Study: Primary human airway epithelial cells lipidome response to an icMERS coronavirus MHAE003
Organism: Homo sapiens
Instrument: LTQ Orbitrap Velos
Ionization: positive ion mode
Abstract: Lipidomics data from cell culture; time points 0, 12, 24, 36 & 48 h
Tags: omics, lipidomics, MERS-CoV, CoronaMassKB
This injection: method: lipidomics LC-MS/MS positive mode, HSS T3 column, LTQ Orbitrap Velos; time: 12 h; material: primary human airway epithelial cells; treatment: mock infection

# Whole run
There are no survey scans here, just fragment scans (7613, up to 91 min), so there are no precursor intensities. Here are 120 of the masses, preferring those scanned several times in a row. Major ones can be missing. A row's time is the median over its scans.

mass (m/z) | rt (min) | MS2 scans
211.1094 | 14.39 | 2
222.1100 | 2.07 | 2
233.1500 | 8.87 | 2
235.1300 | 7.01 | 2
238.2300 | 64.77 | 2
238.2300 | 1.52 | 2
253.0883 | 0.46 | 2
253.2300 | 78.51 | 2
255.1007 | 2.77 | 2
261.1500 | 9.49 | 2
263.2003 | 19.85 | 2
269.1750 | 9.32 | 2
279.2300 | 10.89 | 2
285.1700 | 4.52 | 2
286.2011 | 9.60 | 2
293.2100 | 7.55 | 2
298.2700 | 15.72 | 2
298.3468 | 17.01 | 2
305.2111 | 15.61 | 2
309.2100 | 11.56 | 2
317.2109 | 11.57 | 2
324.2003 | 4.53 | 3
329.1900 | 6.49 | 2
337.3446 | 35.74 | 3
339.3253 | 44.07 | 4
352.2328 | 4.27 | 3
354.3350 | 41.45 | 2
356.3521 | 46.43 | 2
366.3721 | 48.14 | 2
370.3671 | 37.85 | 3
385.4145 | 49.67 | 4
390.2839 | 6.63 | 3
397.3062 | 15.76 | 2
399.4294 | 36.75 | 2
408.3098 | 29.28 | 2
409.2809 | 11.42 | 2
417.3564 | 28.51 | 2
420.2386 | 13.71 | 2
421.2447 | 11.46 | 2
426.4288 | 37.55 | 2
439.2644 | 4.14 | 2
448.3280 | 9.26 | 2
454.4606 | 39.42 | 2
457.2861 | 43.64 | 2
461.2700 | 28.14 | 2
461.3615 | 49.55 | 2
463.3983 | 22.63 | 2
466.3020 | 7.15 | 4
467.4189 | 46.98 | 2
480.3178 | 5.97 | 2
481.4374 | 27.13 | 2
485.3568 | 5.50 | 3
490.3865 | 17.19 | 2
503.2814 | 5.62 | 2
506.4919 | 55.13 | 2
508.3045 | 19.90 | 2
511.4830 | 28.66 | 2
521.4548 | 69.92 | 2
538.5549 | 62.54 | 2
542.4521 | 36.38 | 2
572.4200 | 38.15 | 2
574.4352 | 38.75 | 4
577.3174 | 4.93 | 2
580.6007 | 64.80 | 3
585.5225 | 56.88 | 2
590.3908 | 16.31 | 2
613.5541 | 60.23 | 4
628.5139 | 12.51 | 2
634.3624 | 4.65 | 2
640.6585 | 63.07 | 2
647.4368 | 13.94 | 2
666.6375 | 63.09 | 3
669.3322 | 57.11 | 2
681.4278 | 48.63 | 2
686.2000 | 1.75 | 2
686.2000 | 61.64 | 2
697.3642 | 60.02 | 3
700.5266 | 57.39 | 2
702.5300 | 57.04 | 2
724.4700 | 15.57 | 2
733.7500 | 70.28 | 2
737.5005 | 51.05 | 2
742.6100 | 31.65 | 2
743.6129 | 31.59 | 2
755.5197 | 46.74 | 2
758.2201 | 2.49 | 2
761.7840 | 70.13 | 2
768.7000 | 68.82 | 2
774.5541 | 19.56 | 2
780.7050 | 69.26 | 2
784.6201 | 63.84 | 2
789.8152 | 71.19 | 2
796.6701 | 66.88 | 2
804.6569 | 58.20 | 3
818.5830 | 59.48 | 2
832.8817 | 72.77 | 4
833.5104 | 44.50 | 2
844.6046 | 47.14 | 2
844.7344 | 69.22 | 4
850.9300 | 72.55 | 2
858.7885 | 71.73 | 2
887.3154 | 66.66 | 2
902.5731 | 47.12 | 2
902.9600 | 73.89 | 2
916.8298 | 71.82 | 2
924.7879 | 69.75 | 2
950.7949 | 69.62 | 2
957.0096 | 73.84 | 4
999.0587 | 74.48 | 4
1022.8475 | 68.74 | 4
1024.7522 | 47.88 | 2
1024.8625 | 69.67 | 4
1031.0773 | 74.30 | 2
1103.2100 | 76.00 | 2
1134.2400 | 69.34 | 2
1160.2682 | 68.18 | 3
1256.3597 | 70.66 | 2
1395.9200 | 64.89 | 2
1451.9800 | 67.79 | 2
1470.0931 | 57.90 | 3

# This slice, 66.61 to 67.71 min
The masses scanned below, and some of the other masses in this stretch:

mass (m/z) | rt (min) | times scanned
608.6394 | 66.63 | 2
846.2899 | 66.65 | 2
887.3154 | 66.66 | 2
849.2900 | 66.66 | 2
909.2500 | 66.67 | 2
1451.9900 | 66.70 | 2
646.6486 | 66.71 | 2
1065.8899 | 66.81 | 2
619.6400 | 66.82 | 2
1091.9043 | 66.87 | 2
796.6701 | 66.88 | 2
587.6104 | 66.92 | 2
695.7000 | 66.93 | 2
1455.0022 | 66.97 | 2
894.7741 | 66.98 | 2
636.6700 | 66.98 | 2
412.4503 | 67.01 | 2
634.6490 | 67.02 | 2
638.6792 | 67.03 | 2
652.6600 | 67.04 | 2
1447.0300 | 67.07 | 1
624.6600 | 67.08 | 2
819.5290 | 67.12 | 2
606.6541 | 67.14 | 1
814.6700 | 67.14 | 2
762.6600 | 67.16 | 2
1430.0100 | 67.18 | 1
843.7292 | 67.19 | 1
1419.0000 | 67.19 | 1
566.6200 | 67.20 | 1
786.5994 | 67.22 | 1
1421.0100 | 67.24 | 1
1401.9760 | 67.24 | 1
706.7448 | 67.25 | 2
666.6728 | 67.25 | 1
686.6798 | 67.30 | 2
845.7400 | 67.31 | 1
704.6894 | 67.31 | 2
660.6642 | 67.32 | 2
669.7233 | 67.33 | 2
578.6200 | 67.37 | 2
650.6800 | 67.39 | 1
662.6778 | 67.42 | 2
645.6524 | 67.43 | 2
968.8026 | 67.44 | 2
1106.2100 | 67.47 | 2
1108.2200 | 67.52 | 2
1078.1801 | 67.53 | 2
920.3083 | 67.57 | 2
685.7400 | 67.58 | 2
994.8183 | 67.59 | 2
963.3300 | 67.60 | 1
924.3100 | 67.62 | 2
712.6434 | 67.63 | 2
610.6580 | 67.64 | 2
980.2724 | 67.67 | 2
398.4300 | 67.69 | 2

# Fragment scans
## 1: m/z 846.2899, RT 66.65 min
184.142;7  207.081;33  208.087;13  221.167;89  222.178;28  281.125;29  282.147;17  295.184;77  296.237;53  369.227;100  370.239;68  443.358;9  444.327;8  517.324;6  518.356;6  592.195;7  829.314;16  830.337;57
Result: Likely siloxane background ion. This scan alone may not settle the call. (p = 0.93)

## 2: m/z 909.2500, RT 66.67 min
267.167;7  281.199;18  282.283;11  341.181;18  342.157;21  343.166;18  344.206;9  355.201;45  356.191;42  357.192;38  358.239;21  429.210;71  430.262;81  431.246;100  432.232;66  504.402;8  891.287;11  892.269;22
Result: Likely siloxane background ion. This scan alone may not settle the call. (p = 0.93)

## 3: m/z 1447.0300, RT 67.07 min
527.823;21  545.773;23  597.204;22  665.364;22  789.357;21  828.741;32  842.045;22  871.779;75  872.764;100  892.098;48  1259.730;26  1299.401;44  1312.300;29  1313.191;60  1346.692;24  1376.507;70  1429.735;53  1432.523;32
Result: Ion formula probably C79H150NO17P2+. Another ion of the same compound would help confirm this. Much of the strong signal is not assigned to this ion.

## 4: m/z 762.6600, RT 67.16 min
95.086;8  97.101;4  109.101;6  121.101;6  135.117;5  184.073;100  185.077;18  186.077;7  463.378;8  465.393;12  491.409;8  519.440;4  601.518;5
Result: Fragments with one fitting formula: 121.101 C9H13+, 109.101 C8H13+, 95.086 C7H11+.

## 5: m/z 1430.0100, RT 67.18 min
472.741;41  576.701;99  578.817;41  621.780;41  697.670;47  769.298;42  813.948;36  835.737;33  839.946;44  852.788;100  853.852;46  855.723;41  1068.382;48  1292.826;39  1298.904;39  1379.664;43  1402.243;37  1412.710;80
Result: Ion formula probably C79H147O17P2+. Another ion of the same compound would help confirm this. Much of the strong signal is not assigned to this ion.

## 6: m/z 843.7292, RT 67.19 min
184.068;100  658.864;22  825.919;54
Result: The ion is C49H100N2O6P+.

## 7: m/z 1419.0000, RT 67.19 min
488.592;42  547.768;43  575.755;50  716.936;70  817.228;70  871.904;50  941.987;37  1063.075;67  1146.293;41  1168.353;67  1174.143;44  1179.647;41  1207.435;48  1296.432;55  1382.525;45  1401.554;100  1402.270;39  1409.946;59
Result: Ion formula probably C77H146NO17P2+. This scan alone may not settle the call. Much of the strong signal is not assigned to this ion.

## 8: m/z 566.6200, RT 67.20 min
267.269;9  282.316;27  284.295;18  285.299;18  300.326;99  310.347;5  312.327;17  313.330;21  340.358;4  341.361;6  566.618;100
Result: Tentative formulas, best first: C38H80NO+, score 0.71. The first would be C38H79NO as [M+H]+. Assuming C38H80NO+: assigned product ions: 340.358 C22H46NO+, 312.327 C20H42NO+, 310.347 C21H44N+, 300.326 C19H42NO+, 284.295 C18H38NO+, 282.316 C19H40N+, 267.269 C18H35O+.

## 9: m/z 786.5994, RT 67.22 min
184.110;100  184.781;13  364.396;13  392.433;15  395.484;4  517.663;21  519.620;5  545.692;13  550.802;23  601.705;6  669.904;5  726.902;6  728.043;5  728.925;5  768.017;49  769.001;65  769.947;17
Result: Ion formula probably C44H85NO8P+. This scan alone may not settle the call.

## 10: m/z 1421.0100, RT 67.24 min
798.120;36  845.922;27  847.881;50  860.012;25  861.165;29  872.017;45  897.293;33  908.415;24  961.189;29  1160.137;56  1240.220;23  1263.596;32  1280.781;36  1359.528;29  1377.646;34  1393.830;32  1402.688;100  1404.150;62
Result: Ion formula probably C77H146NO17P2+. What was isolated is the M+2 isotope of that ion.

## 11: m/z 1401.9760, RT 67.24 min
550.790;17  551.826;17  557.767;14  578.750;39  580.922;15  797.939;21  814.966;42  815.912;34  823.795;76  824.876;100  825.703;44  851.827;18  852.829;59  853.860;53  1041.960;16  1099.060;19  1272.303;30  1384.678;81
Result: Ion formula probably C77H143O17P2+. Another ion of the same compound would help confirm this. Much of the strong signal is not assigned to this ion.

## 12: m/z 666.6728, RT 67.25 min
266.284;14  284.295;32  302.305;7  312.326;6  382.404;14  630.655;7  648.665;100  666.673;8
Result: Tentatively the lipid Cer 43:0;O2 (C43H87NO3, [M+H]+). (p = 0.53).
Assigned peaks:
  666.673 C43H88NO3+ (precursor)
  648.665 C43H86NO2+ loss of H2O
  630.655 C43H84NO+ loss of 2 H2O
  382.404 C25H52NO+
  312.326 C20H42NO+
  302.305 C18H40NO2+
  284.295 C18H38NO+
  266.284 C18H36N+

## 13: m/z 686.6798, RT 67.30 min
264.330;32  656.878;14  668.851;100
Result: The ion is C46H88NO2+. This scan alone may not settle the call. Much of the strong signal is not assigned to this ion.

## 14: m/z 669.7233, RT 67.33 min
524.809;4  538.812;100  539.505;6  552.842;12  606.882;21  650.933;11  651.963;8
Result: Likely inorganic or metal-containing ion. This scan alone may not settle the call. (p = 0.76)

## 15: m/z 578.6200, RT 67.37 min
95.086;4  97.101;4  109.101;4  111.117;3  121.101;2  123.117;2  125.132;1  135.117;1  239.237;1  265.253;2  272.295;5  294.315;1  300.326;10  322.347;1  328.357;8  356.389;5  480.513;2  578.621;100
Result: Tentative formulas, best first: C39H80NO+, score 0.35. Fragments with one fitting formula: 135.117 C10H15+, 125.132 C9H17+, 123.117 C9H15+, 121.101 C9H13+, 111.117 C8H15+, 109.101 C8H13+, 97.101 C7H13+, 95.086 C7H11+.

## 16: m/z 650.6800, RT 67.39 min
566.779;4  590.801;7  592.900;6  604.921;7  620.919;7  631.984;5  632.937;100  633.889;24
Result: Likely inorganic or metal-containing ion. (p = 0.80)

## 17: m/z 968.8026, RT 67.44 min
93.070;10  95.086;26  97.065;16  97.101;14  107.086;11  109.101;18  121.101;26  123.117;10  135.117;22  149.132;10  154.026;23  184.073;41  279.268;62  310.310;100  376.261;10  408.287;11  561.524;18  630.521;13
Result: Likely formula C57H110NO8P ([M+H]+, ion C57H111NO8P+). (p = 0.76).
Assigned peaks:
  630.521 C36H73NO5P+
  561.524 C37H69O3+
  310.310 C20H40NO+
  279.268 C19H35O+
  184.073 C5H15NO4P+
  154.026 C3H9NO4P+
  149.132 C11H17+
  135.117 C10H15+
  123.117 C9H15+
  121.101 C9H13+
  109.101 C8H13+
  107.086 C8H11+
  97.101 C7H13+
  97.065 C6H9O+
  95.086 C7H11+
  93.070 C7H9+
Ranked candidates for C57H110NO8P [M+H]+:
  CCCCCCCCC=CCCCCCCCC(=O)OC(COC=CCCCCCCCCCCCCCC)COP(=O)(O)OCCNC(=O)CCCCCCCCCCCCCCCCC 0.10
  not listed 0.90

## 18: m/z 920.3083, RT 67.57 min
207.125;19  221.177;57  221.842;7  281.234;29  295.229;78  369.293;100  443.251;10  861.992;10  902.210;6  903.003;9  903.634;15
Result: Ion formula probably C39H54NO24+. This scan alone may not settle the call. (p = 0.55).
Assigned peaks:
  295.229 C21H29N+•
  221.177 C14H23NO+•
  207.125 C12H17NO2+•

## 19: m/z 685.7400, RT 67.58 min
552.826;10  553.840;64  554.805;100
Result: Likely inorganic or metal-containing ion. This scan alone may not settle the call. (p = 0.65)

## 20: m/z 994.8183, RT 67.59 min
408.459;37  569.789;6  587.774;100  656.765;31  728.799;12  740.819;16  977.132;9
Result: Ion formula probably C59H113NO8P+. This scan alone may not settle the call.

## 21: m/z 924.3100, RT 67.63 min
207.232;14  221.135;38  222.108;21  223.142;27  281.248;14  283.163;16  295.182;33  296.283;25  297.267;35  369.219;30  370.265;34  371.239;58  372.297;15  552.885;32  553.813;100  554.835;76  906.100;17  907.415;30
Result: Likely siloxane background ion. This scan alone may not settle the call. (p = 0.93)

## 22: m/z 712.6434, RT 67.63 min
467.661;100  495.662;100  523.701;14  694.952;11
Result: Ion formula probably C43H86NO6+. Much of the strong signal is not assigned to this ion.

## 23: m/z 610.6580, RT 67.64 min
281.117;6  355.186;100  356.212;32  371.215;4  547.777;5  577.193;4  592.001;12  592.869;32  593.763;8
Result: Likely siloxane background ion. This scan alone may not settle the call. (p = 0.93)

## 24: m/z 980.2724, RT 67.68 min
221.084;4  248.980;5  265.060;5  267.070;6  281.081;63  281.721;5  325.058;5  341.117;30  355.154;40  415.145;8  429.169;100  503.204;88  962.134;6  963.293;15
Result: Likely siloxane background ion. This scan alone may not settle the call. (p = 0.93)

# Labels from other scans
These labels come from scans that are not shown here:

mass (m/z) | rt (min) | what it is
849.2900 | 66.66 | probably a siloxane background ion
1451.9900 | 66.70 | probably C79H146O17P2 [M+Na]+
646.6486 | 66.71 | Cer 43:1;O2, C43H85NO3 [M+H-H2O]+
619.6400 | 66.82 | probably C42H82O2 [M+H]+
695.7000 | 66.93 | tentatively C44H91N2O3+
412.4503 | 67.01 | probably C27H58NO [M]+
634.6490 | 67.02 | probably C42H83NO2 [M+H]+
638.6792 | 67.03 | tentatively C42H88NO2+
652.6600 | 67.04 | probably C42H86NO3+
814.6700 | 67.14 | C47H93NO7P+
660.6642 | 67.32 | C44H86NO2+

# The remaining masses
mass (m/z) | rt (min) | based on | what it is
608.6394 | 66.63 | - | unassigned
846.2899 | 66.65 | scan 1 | probably a siloxane background ion
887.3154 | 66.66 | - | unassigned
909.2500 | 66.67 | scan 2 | probably a siloxane background ion
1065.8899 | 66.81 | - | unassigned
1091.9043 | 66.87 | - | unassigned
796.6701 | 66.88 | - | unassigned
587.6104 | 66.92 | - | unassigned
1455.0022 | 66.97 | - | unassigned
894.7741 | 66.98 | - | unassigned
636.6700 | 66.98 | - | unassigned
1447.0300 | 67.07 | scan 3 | tentatively C79H150NO17P2+ (the spectrum may be mixed)
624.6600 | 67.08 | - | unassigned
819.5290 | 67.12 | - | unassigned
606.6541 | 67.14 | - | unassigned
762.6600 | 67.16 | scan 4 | unassigned
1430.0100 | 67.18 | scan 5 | tentatively C79H147O17P2+ (the spectrum may be mixed)
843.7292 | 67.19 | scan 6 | probably C49H100N2O6P+
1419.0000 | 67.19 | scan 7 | tentatively C77H146NO17P2+ (the spectrum may be mixed)
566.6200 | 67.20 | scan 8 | unassigned
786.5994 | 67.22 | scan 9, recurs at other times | tentatively C44H85NO8P+ (perhaps background, or a peak's tail)
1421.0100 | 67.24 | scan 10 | perhaps an isotope peak of C77H146NO17P2+
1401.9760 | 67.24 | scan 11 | tentatively C77H143O17P2+ (the spectrum may be mixed)
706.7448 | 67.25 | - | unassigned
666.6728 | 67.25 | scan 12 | tentatively Cer 43:0;O2, C43H87NO3 [M+H]+
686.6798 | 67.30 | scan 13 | probably C46H88NO2+ (the spectrum may be mixed)
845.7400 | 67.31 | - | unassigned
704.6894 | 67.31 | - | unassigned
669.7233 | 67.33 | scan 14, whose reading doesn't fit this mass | unassigned
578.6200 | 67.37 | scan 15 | unassigned
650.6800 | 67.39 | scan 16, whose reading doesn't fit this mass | unassigned
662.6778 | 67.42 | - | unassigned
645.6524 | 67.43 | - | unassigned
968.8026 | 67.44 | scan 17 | probably C57H110NO8P [M+H]+
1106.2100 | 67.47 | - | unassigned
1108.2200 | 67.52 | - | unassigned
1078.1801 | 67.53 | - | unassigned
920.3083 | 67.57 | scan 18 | tentatively C39H54NO24+
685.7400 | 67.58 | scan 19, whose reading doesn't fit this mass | unassigned
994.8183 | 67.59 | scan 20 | tentatively C59H113NO8P+
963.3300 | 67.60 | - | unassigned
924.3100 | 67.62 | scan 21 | probably a siloxane background ion
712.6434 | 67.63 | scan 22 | tentatively C43H86NO6+ (the spectrum may be mixed)
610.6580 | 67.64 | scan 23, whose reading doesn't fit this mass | unassigned
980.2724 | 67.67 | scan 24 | probably a siloxane background ion
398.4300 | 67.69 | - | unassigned